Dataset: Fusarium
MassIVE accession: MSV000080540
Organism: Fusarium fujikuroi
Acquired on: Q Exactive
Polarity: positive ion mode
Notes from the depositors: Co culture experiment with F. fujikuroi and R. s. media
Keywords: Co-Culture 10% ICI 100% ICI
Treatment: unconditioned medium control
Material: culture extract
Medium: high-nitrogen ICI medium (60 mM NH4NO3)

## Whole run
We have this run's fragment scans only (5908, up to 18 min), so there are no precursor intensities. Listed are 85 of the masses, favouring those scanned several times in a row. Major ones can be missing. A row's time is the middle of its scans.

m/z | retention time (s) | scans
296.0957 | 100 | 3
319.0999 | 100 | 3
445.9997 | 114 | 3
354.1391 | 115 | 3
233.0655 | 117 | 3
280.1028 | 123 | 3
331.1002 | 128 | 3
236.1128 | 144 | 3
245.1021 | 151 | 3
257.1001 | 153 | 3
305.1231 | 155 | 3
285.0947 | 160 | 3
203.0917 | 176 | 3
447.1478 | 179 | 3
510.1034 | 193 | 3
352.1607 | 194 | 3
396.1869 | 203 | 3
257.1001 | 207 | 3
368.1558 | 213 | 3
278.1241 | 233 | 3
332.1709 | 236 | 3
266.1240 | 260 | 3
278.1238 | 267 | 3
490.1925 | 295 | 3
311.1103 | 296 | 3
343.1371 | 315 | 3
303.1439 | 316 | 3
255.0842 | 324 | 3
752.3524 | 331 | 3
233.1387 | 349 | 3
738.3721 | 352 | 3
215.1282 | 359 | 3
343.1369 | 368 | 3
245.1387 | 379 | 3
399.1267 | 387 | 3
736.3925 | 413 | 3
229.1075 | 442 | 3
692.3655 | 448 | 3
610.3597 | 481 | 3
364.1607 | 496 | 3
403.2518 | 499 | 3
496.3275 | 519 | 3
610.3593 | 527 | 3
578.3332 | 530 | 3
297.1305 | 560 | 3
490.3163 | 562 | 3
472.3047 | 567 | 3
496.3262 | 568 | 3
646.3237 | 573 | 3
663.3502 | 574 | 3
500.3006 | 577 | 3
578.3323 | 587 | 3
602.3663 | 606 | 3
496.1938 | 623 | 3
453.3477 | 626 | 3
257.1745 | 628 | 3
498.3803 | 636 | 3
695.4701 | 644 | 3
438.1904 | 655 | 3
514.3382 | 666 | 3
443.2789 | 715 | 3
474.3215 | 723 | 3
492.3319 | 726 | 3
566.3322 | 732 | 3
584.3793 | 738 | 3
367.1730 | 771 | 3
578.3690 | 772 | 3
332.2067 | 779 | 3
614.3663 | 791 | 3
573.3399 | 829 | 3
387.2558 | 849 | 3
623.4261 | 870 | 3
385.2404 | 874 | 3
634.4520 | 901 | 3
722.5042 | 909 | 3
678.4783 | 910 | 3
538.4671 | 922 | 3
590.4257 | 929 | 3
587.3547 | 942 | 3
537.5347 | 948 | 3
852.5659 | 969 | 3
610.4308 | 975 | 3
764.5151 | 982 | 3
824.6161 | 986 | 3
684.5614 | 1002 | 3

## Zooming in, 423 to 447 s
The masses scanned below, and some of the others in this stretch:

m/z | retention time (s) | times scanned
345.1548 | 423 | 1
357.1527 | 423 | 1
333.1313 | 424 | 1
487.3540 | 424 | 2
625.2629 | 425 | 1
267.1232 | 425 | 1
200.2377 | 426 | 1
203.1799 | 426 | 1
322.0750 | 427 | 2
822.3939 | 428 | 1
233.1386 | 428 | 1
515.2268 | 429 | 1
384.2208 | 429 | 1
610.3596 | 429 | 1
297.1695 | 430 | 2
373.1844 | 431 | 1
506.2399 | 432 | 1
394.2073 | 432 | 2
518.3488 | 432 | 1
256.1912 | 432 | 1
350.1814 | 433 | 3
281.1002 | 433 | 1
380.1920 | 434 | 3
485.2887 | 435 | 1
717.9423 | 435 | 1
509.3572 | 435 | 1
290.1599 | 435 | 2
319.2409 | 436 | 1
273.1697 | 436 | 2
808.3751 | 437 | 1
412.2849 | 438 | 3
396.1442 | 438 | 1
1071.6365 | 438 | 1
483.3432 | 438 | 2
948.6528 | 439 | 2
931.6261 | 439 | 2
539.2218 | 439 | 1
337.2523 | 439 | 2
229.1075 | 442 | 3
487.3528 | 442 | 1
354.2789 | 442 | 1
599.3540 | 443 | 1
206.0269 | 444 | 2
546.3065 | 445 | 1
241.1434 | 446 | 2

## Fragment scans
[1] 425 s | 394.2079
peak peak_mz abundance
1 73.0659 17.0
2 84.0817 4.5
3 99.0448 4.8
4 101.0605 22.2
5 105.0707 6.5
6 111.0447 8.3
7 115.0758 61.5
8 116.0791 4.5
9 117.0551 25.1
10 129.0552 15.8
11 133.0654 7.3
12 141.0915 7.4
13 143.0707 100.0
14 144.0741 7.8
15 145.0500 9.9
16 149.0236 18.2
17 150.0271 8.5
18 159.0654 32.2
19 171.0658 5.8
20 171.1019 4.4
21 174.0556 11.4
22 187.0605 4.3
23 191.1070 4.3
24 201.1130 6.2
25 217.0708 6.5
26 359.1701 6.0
Best ion formula, uncertain: C17H32NO9+. (p = 0.64).
Fragment ions:
- m/z 73.0659 C4H9O+
- m/z 99.0448 C5H7O2+
- m/z 101.0605 C5H9O2+
- m/z 105.0707 C8H9+
- m/z 111.0447 C6H7O2+
- m/z 115.0758 C6H11O2+
- m/z 117.0551 C5H9O3+
- m/z 129.0552 C6H9O3+
- m/z 133.0654 C9H9O+
- m/z 141.0915 C8H13O2+
- m/z 145.0500 C6H9O4+
- m/z 149.0236 C8H5O3+
- m/z 159.0654 C7H11O4+
- m/z 171.0658 C8H11O4+
- m/z 171.1019 C9H15O3+
- m/z 174.0556 C10H8NO2+
- m/z 187.0605 C8H11O5+
- m/z 191.1070 C12H15O2+
- m/z 201.1130 C10H17O4+ loss of C7H15NO5
- m/z 217.0708 C9H13O6+ loss of C8H19NO3
- m/z 359.1701 C17H27O8+ loss of H2O + NH3

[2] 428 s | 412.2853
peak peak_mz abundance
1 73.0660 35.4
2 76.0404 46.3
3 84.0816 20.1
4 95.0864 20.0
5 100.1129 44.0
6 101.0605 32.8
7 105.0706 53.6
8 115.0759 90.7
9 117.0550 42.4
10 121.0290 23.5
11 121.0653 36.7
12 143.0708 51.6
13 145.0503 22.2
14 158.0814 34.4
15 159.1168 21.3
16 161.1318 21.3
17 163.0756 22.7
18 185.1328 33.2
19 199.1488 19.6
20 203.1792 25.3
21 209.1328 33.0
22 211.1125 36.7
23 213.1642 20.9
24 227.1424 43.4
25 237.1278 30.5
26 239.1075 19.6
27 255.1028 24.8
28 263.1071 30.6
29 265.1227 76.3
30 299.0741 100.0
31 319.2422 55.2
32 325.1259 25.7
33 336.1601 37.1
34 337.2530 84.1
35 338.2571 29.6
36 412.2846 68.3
Ion formula C26H38NO3+; adduct and structure open. Possibly formed in the source. (p = 0.97).
Fragment ions:
- m/z 73.0660 C4H9O+
- m/z 76.0404 C2H6NO2+
- m/z 84.0816 C5H10N+
- m/z 95.0864 C7H11+
- m/z 100.1129 C6H14N+
- m/z 101.0605 C5H9O2+
- m/z 105.0706 C8H9+
- m/z 115.0759 C6H11O2+
- m/z 117.0550 C5H9O3+
- m/z 121.0290 C7H5O2+
- m/z 121.0653 C8H9O+
- m/z 158.0814 C7H12NO3+
- m/z 159.1168 C12H15+
- m/z 163.0756 C10H11O2+
- m/z 185.1328 C14H17+
- m/z 199.1488 C15H19+
- m/z 203.1792 C15H23+
- m/z 209.1328 C16H17+
- m/z 211.1125 C15H15O+
- m/z 213.1642 C16H21+ loss of C10H17NO3
- m/z 237.1278 C17H17O+ loss of C9H21NO2
- m/z 239.1075 C16H15O2+ loss of C10H23NO
- m/z 255.1028 C16H15O3+ loss of C10H23N
- m/z 319.2422 C24H31+ loss of C2H7NO3
- m/z 337.2530 C24H33O+ loss of C2H5NO2
- m/z 412.2846 C26H38NO3+ (precursor)

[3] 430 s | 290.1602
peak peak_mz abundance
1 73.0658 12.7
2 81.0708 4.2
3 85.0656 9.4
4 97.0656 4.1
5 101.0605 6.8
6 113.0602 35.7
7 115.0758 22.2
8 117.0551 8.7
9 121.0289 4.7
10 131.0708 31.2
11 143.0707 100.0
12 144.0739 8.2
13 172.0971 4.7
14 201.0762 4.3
Likely formula C13H20O6 ([M+NH4]+, ion C13H24NO6+). (p = 0.79).
Fragment ions:
- m/z 73.0658 C4H9O+
- m/z 81.0708 C6H9+
- m/z 85.0656 C5H9O+
- m/z 97.0656 C6H9O+ loss of C7H15NO5
- m/z 101.0605 C5H9O2+ loss of C8H15NO4
- m/z 113.0602 C6H9O2+ loss of C7H15NO4
- m/z 115.0758 C6H11O2+ loss of C7H13NO4
- m/z 117.0551 C5H9O3+ loss of C8H15NO3
- m/z 121.0289 C7H5O2+
- m/z 131.0708 C6H11O3+ loss of C7H13NO3
- m/z 172.0971 C8H14NO3+ loss of C5H10O3
- m/z 201.0762 C9H13O5+ loss of C4H11NO

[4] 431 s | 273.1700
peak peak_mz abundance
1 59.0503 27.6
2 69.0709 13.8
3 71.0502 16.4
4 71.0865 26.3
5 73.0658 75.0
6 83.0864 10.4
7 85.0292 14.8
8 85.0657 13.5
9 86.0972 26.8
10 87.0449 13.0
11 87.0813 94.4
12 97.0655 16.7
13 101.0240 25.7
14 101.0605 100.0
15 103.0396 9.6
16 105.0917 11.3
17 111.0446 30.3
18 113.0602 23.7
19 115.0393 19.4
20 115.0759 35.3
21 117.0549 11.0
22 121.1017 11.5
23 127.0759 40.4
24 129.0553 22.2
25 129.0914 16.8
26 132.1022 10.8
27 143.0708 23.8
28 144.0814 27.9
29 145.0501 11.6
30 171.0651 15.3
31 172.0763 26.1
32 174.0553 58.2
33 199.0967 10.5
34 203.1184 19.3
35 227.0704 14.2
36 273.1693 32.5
Low-mass fragments fit 144.0814 C10H10N+, 129.0553 C6H9O3+, 121.1017 C9H13+, 117.0549 C5H9O3+, 115.0759 C6H11O2+, 115.0393 C5H7O3+, 111.0446 C6H7O2+, 105.0917 C5H13O2+, 103.0396 C4H7O3+, 101.0605 C5H9O2+, 101.0240 C4H5O3+, 97.0655 C6H9O+, 87.0813 C5H11O+, 87.0449 C4H7O2+, 86.0972 C5H12N+, 85.0657 C5H9O+, 85.0292 C4H5O2+, 83.0864 C6H11+, 73.0658 C4H9O+, 71.0865 C5H11+, 71.0502 C4H7O+, 69.0709 C5H9+, 59.0503 C3H7O+. Commonly read as 86.0972 (leucine or isoleucine immonium), though other structures fit.

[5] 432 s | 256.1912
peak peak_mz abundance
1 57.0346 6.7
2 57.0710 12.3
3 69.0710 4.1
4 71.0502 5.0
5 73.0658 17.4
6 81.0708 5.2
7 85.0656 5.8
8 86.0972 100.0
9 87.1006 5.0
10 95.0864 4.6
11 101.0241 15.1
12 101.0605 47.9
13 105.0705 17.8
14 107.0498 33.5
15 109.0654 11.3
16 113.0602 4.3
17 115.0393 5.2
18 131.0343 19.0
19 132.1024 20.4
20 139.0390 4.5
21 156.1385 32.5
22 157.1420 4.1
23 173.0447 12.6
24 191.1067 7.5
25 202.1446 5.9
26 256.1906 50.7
Likely formula C14H25NO3 ([M+H]+, ion C14H26NO3+). (p = 0.72). Likely class: Carboxylic acids and derivatives.
Fragment ions:
- m/z 57.0346 C3H5O+ loss of C11H21NO2
- m/z 57.0710 C4H9+ loss of C10H17NO3
- m/z 69.0710 C5H9+ loss of C9H17NO3
- m/z 71.0502 C4H7O+ loss of C10H19NO2
- m/z 73.0658 C4H9O+ loss of C10H17NO2
- m/z 81.0708 C6H9+ loss of C8H17NO3
- m/z 85.0656 C5H9O+ loss of C9H17NO2
- m/z 86.0972 C5H12N+ loss of C9H14O3
- m/z 95.0864 C7H11+ loss of C7H15NO3
- m/z 101.0241 C4H5O3+ loss of C10H21N
- m/z 101.0605 C5H9O2+ loss of C9H17NO
- m/z 105.0705 C8H9+
- m/z 107.0498 C7H7O+
- m/z 109.0654 C7H9O+ loss of C7H17NO2
- m/z 113.0602 C6H9O2+ loss of C8H17NO
- m/z 115.0393 C5H7O3+ loss of C9H19N
- m/z 132.1024 C6H14NO2+ loss of C8H12O
- m/z 139.0390 C7H7O3+
- m/z 156.1385 C9H18NO+ loss of C5H8O2
- m/z 202.1446 C10H20NO3+ loss of C4H6
- m/z 256.1906 C14H26NO3+ (precursor)

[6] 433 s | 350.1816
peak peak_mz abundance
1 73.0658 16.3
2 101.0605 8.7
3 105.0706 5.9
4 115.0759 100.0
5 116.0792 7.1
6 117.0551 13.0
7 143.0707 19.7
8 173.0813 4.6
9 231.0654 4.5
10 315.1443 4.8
Likely formula C15H24O8 ([M+NH4]+, ion C15H28NO8+). (p = 0.86).
Fragment ions:
- m/z 73.0658 C4H9O+
- m/z 101.0605 C5H9O2+
- m/z 105.0706 C8H9+
- m/z 115.0759 C6H11O2+
- m/z 117.0551 C5H9O3+
- m/z 173.0813 C8H13O4+ loss of C7H15NO4
- m/z 315.1443 C15H23O7+ loss of H2O + NH3

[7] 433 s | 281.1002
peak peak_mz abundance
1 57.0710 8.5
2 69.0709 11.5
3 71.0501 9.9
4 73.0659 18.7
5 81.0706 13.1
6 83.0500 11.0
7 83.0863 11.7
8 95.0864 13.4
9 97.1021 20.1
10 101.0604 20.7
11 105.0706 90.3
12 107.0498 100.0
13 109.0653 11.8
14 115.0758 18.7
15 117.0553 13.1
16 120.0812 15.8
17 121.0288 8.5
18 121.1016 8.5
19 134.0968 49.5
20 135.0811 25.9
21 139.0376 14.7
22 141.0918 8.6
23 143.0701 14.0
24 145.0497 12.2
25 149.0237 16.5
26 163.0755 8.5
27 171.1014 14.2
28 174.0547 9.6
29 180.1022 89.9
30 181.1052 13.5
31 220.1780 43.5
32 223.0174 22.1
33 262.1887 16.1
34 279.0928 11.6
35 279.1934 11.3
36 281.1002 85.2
Low-mass fragments fit 141.0918 C8H13O2+, 135.0811 C9H11O+, 134.0968 C9H12N+, 121.1016 C9H13+, 120.0812 C8H10N+, 117.0553 C5H9O3+, 109.0653 C7H9O+, 107.0498 C7H7O+, 105.0706 C8H9+, 101.0604 C5H9O2+, 97.1021 C7H13+, 95.0864 C7H11+, 83.0863 C6H11+, 83.0500 C5H7O+, 81.0706 C6H9+, 73.0659 C4H9O+, 71.0501 C4H7O+, 69.0709 C5H9+. Commonly read as 120.0812 (phenylalanine immonium), though other structures fit.

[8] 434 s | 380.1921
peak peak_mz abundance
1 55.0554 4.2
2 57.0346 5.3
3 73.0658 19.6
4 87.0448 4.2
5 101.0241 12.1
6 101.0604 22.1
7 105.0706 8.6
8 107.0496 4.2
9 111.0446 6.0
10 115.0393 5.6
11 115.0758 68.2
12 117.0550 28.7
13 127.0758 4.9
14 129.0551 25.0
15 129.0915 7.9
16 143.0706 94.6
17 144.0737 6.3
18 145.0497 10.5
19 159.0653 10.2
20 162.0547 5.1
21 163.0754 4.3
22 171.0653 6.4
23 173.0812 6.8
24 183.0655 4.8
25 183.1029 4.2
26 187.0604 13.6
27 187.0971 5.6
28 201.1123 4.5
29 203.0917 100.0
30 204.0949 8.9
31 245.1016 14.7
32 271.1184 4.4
Likely formula C16H26O9 ([M+NH4]+, ion C16H30NO9+). (p = 0.87).
Fragment ions:
- m/z 55.0554 C4H7+
- m/z 57.0346 C3H5O+
- m/z 73.0658 C4H9O+
- m/z 87.0448 C4H7O2+
- m/z 101.0241 C4H5O3+
- m/z 101.0604 C5H9O2+
- m/z 105.0706 C8H9+
- m/z 107.0496 C7H7O+
- m/z 111.0446 C6H7O2+
- m/z 115.0393 C5H7O3+
- m/z 115.0758 C6H11O2+
- m/z 117.0550 C5H9O3+
- m/z 127.0758 C7H11O2+
- m/z 129.0551 C6H9O3+
- m/z 129.0915 C7H13O2+
- m/z 145.0497 C6H9O4+
- m/z 159.0653 C7H11O4+
- m/z 162.0547 C9H8NO2+
- m/z 163.0754 C10H11O2+
- m/z 171.0653 C8H11O4+
- m/z 173.0812 C8H13O4+
- m/z 183.0655 C9H11O4+
- m/z 183.1029 C10H15O3+ loss of C6H15NO6
- m/z 187.0604 C8H11O5+ loss of C8H19NO4
- m/z 187.0971 C9H15O4+ loss of C7H15NO5
- m/z 201.1123 C10H17O4+ loss of C6H13NO5
- m/z 203.0917 C9H15O5+ loss of C7H15NO4
- m/z 245.1016 C11H17O6+ loss of C5H13NO3
- m/z 271.1184 C13H19O6+

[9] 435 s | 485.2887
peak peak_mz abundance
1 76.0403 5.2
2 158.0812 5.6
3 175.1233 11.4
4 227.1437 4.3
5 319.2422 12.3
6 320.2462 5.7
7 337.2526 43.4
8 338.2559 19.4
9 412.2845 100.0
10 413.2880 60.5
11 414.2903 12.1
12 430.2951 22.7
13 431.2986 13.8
Ion formula C27H42NaO6+; adduct and structure open. This ion alone may not settle the call. (p = 0.91).
Fragment ions:
- m/z 227.1437 C16H19O+
- m/z 412.2845 C23H40O6+•

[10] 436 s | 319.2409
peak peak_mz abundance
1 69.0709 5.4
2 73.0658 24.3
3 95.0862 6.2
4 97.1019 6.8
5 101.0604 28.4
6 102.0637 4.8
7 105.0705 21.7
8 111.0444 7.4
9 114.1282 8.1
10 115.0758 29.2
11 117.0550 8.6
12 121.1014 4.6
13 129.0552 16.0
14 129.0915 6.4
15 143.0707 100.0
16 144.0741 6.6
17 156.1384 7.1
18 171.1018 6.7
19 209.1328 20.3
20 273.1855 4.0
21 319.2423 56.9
Best ion formula, uncertain: C24H31+. Possibly formed in the source. Some main peaks are unassigned, so the spectrum may be mixed.

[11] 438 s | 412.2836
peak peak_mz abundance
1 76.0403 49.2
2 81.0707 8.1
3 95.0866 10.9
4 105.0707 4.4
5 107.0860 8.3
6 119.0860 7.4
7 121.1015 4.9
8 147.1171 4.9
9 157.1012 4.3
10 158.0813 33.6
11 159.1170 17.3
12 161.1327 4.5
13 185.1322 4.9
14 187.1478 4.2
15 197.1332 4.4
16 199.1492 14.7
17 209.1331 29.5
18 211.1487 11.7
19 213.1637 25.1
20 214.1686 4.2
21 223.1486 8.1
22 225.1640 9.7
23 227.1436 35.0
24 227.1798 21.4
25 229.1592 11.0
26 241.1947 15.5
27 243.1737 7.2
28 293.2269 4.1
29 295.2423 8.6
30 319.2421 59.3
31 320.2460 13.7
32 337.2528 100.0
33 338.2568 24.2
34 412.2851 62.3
Ion formula C26H38NO3+; adduct and structure open. (p = 0.99). Likely class: Steroids and steroid derivatives. Possibly formed in the source.
Fragment ions:
- m/z 76.0403 C2H6NO2+
- m/z 81.0707 C6H9+
- m/z 95.0866 C7H11+
- m/z 105.0707 C8H9+
- m/z 107.0860 C8H11+
- m/z 119.0860 C9H11+
- m/z 121.1015 C9H13+
- m/z 147.1171 C11H15+
- m/z 157.1012 C12H13+
- m/z 158.0813 C7H12NO3+
- m/z 159.1170 C12H15+
- m/z 161.1327 C12H17+
- m/z 185.1322 C14H17+
- m/z 187.1478 C14H19+
- m/z 197.1332 C15H17+
- m/z 199.1492 C15H19+
- m/z 209.1331 C16H17+
- m/z 211.1487 C16H19+
- m/z 213.1637 C16H21+ loss of C10H17NO3
- m/z 223.1486 C17H19+ loss of C9H19NO3
- m/z 225.1640 C17H21+ loss of C9H17NO3
- m/z 227.1436 C16H19O+ loss of C10H19NO2
- m/z 227.1798 C17H23+ loss of C9H15NO3
- m/z 229.1592 C16H21O+ loss of C10H17NO2
- m/z 241.1947 C18H25+ loss of C8H13NO3
- m/z 293.2269 C22H29+ loss of C4H9NO3
- m/z 295.2423 C22H31+ loss of C4H7NO3
- m/z 319.2421 C24H31+ loss of C2H7NO3
- m/z 337.2528 C24H33O+ loss of C2H5NO2
- m/z 412.2851 C26H38NO3+ (precursor)

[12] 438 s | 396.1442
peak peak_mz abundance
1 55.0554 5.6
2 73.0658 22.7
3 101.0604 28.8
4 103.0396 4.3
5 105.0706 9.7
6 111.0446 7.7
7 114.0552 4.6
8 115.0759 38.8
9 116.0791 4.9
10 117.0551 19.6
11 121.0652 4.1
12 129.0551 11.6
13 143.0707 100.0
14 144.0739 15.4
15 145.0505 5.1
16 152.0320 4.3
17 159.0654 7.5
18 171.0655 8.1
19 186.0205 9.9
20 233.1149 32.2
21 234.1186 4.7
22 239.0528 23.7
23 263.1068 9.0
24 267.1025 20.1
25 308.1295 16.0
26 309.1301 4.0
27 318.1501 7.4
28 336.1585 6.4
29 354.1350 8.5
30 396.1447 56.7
Best ion formula, uncertain: C17H27NNaO6S+. (p = 0.72).
Fragment ions:
- m/z 55.0554 C4H7+
- m/z 73.0658 C4H9O+
- m/z 101.0604 C5H9O2+
- m/z 103.0396 C4H7O3+
- m/z 105.0706 C8H9+
- m/z 111.0446 C6H7O2+
- m/z 114.0552 C5H8NO2+
- m/z 115.0759 C6H11O2+
- m/z 117.0551 C5H9O3+
- m/z 121.0652 C8H9O+
- m/z 129.0551 C6H9O3+
- m/z 145.0505 C6H9O4+
- m/z 152.0320 C5H7NNaO3+
- m/z 159.0654 C7H11O4+
- m/z 171.0655 C8H11O4+
- m/z 186.0205 C5H9NNaO3S+
- m/z 233.1149 C12H18NaO3+ loss of C5H9NO3S
- m/z 267.1025 C12H20NaO3S+ loss of C5H7NO3
- m/z 308.1295 C14H23NNaO3S+ loss of C3H4O3
- m/z 318.1501 C16H25NNaO2S+ loss of CH2O4
- m/z 354.1350 C15H25NNaO5S+ loss of C2H2O
- m/z 396.1447 C17H27NNaO6S+ (precursor)

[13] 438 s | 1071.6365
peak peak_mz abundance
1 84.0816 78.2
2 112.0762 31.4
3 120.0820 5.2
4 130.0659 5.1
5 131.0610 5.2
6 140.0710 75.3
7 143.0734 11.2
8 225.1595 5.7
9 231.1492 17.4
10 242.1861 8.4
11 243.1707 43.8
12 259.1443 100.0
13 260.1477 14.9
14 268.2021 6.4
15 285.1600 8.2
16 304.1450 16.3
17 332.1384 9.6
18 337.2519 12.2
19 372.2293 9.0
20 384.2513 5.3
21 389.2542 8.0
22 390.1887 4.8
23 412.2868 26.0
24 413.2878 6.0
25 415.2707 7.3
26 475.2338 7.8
Low-mass fragments fit 131.0610 C8H7N2+, 130.0659 C9H8N+, 120.0820 C8H10N+, 112.0762 C6H10NO+, 84.0816 C5H10N+. Commonly read as 84.0816 (lysine or pipecolate immonium), though other structures fit.

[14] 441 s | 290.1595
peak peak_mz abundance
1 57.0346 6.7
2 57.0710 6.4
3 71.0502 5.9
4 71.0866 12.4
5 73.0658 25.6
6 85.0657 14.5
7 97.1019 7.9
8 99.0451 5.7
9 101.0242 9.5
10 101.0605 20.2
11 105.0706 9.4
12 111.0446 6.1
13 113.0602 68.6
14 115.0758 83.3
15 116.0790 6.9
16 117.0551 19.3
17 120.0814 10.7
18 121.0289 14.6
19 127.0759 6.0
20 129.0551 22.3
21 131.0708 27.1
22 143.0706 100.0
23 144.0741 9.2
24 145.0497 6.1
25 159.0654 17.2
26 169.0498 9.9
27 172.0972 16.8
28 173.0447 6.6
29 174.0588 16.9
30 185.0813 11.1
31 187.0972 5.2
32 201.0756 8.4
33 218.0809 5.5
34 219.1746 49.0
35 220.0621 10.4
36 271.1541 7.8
Likely formula C13H20O6 ([M+NH4]+, ion C13H24NO6+). (p = 0.76).
Fragment ions:
- m/z 57.0346 C3H5O+
- m/z 57.0710 C4H9+
- m/z 71.0502 C4H7O+
- m/z 71.0866 C5H11+
- m/z 73.0658 C4H9O+
- m/z 85.0657 C5H9O+
- m/z 97.1019 C7H13+ loss of C6H11NO6
- m/z 99.0451 C5H7O2+ loss of C8H17NO4
- m/z 101.0242 C4H5O3+ loss of C9H19NO3
- m/z 101.0605 C5H9O2+ loss of C8H15NO4
- m/z 105.0706 C8H9+
- m/z 111.0446 C6H7O2+ loss of C7H17NO4
- m/z 113.0602 C6H9O2+ loss of C7H15NO4
- m/z 115.0758 C6H11O2+ loss of C7H13NO4
- m/z 117.0551 C5H9O3+ loss of C8H15NO3
- m/z 121.0289 C7H5O2+
- m/z 127.0759 C7H11O2+ loss of C6H13NO4
- m/z 129.0551 C6H9O3+ loss of C7H15NO3
- m/z 131.0708 C6H11O3+ loss of C7H13NO3
- m/z 145.0497 C6H9O4+ loss of C7H15NO2
- m/z 159.0654 C7H11O4+ loss of C6H13NO2
- m/z 172.0972 C8H14NO3+ loss of C5H10O3
- m/z 173.0447 C7H9O5+ loss of C6H15NO
- m/z 185.0813 C9H13O4+ loss of C4H11NO2
- m/z 187.0972 C9H15O4+ loss of C4H9NO2
- m/z 201.0756 C9H13O5+ loss of C4H11NO

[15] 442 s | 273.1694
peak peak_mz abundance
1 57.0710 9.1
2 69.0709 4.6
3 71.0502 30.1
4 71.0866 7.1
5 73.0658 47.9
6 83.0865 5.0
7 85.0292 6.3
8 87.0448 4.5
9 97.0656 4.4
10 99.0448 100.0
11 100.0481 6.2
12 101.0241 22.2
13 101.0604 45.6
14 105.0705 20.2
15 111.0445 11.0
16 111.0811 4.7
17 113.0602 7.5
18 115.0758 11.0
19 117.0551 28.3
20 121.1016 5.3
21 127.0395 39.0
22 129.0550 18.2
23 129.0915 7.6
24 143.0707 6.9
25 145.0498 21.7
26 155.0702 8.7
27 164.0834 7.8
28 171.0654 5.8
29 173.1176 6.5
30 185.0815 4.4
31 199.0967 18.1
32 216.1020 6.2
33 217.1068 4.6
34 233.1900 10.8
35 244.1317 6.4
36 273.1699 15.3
Formula candidates: C14H25O5+ 0.85. Top candidate: [M+H]+ of C14H24O5. Under C14H25O5+: assigned product ions: 217.1068 C10H17O5+, 199.0967 C10H15O4+, 185.0815 C9H13O4+, 173.1176 C9H17O3+, 171.0654 C8H11O4+, 155.0702 C8H11O3+, 145.0498 C6H9O4+, 129.0915 C7H13O2+, 129.0550 C6H9O3+, 127.0395 C6H7O3+, 121.1016 C9H13+, 117.0551 C5H9O3+, 115.0758 C6H11O2+, 113.0602 C6H9O2+, 111.0811 C7H11O+, 111.0445 C6H7O2+, 105.0705 C8H9+, 101.0604 C5H9O2+, 101.0241 C4H5O3+, 99.0448 C5H7O2+, 97.0656 C6H9O+, 87.0448 C4H7O2+, 85.0292 C4H5O2+, 83.0865 C6H11+, 73.0658 C4H9O+, 71.0866 C5H11+, 71.0502 C4H7O+, 69.0709 C5H9+, 57.0710 C4H9+.

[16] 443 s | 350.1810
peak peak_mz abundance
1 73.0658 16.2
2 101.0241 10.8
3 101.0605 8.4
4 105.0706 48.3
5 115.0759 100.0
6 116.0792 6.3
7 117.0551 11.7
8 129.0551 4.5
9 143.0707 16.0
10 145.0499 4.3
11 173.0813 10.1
Likely formula C15H24O8 ([M+NH4]+, ion C15H28NO8+). (p = 0.84).
Fragment ions:
- m/z 73.0658 C4H9O+
- m/z 101.0241 C4H5O3+
- m/z 101.0605 C5H9O2+
- m/z 105.0706 C8H9+
- m/z 115.0759 C6H11O2+
- m/z 117.0551 C5H9O3+
- m/z 129.0551 C6H9O3+
- m/z 145.0499 C6H9O4+
- m/z 173.0813 C8H13O4+ loss of C7H15NO4

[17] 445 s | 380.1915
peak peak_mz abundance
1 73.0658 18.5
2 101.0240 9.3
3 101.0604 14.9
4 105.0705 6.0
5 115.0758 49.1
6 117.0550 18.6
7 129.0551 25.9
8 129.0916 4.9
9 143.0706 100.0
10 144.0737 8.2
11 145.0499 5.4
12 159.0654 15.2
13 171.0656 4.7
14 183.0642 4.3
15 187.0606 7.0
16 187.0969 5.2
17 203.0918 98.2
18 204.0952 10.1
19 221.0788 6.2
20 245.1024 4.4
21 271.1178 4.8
Likely formula C16H26O9 ([M+NH4]+, ion C16H30NO9+). (p = 0.87).
Fragment ions:
- m/z 73.0658 C4H9O+
- m/z 101.0240 C4H5O3+
- m/z 101.0604 C5H9O2+
- m/z 105.0705 C8H9+
- m/z 115.0758 C6H11O2+
- m/z 117.0550 C5H9O3+
- m/z 129.0551 C6H9O3+
- m/z 129.0916 C7H13O2+
- m/z 145.0499 C6H9O4+
- m/z 159.0654 C7H11O4+
- m/z 171.0656 C8H11O4+
- m/z 187.0606 C8H11O5+ loss of C8H19NO4
- m/z 187.0969 C9H15O4+ loss of C7H15NO5
- m/z 203.0918 C9H15O5+ loss of C7H15NO4
- m/z 245.1024 C11H17O6+ loss of C5H13NO3
- m/z 271.1178 C13H19O6+

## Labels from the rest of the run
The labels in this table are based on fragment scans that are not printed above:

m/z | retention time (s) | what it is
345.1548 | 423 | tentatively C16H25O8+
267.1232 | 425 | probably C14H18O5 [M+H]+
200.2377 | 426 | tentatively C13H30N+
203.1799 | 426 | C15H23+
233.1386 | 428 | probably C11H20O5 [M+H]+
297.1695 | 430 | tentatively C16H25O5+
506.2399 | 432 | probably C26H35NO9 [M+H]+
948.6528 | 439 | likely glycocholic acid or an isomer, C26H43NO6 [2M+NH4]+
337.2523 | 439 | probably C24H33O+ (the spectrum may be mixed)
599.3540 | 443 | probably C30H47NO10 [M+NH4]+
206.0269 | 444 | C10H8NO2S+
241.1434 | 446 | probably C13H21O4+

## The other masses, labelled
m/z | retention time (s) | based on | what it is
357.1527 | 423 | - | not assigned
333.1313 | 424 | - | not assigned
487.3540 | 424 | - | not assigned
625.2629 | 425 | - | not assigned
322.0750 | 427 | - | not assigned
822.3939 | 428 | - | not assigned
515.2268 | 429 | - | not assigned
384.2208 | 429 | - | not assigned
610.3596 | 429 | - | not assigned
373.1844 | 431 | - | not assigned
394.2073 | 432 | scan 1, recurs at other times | tentatively C17H32NO9+ (perhaps background, or a peak's tail)
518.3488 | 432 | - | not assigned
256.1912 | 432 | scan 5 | probably C14H25NO3 [M+H]+
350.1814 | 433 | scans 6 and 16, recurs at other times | probably C15H24O8 [M+NH4]+ (perhaps background, or a peak's tail)
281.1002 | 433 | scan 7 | not assigned
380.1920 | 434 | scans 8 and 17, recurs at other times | probably C16H26O9 [M+NH4]+ (perhaps background, or a peak's tail)
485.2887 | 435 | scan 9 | probably C27H42NaO6+
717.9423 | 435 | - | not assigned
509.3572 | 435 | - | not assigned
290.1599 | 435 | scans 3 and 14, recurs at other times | probably C13H20O6 [M+NH4]+ (perhaps background, or a peak's tail)
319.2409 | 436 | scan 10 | tentatively C24H31+ (the spectrum may be mixed)
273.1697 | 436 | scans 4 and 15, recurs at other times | not assigned (perhaps background, or a peak's tail)
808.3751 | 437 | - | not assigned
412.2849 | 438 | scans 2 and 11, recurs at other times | probably C26H38NO3+ (perhaps background, or a peak's tail)
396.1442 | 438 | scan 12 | tentatively C17H27NNaO6S+
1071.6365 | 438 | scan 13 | not assigned
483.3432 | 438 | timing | probably [M+NH4]+ of the molecule that gives 948.6528 (likely glycocholic acid or an isomer)
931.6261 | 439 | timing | probably [2M+H]+ of the molecule that gives 948.6528 (likely glycocholic acid or an isomer)
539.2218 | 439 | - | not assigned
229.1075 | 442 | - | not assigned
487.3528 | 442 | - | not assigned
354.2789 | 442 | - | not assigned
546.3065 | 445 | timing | probably [M+H-2H2O]+ of the molecule that gives 599.3540 (C30H47NO10)

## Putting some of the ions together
- At 439 s, 3 masses probably come from one molecule, likely glycocholic acid or an isomer (C26H43NO6): 948.6528 [2M+NH4]+, 483.3432 [M+NH4]+ and 931.6261 [2M+H]+.
- At 443 s, 2 masses probably come from one molecule, C30H47NO10: 599.3540 [M+NH4]+ and 546.3065 [M+H-2H2O]+.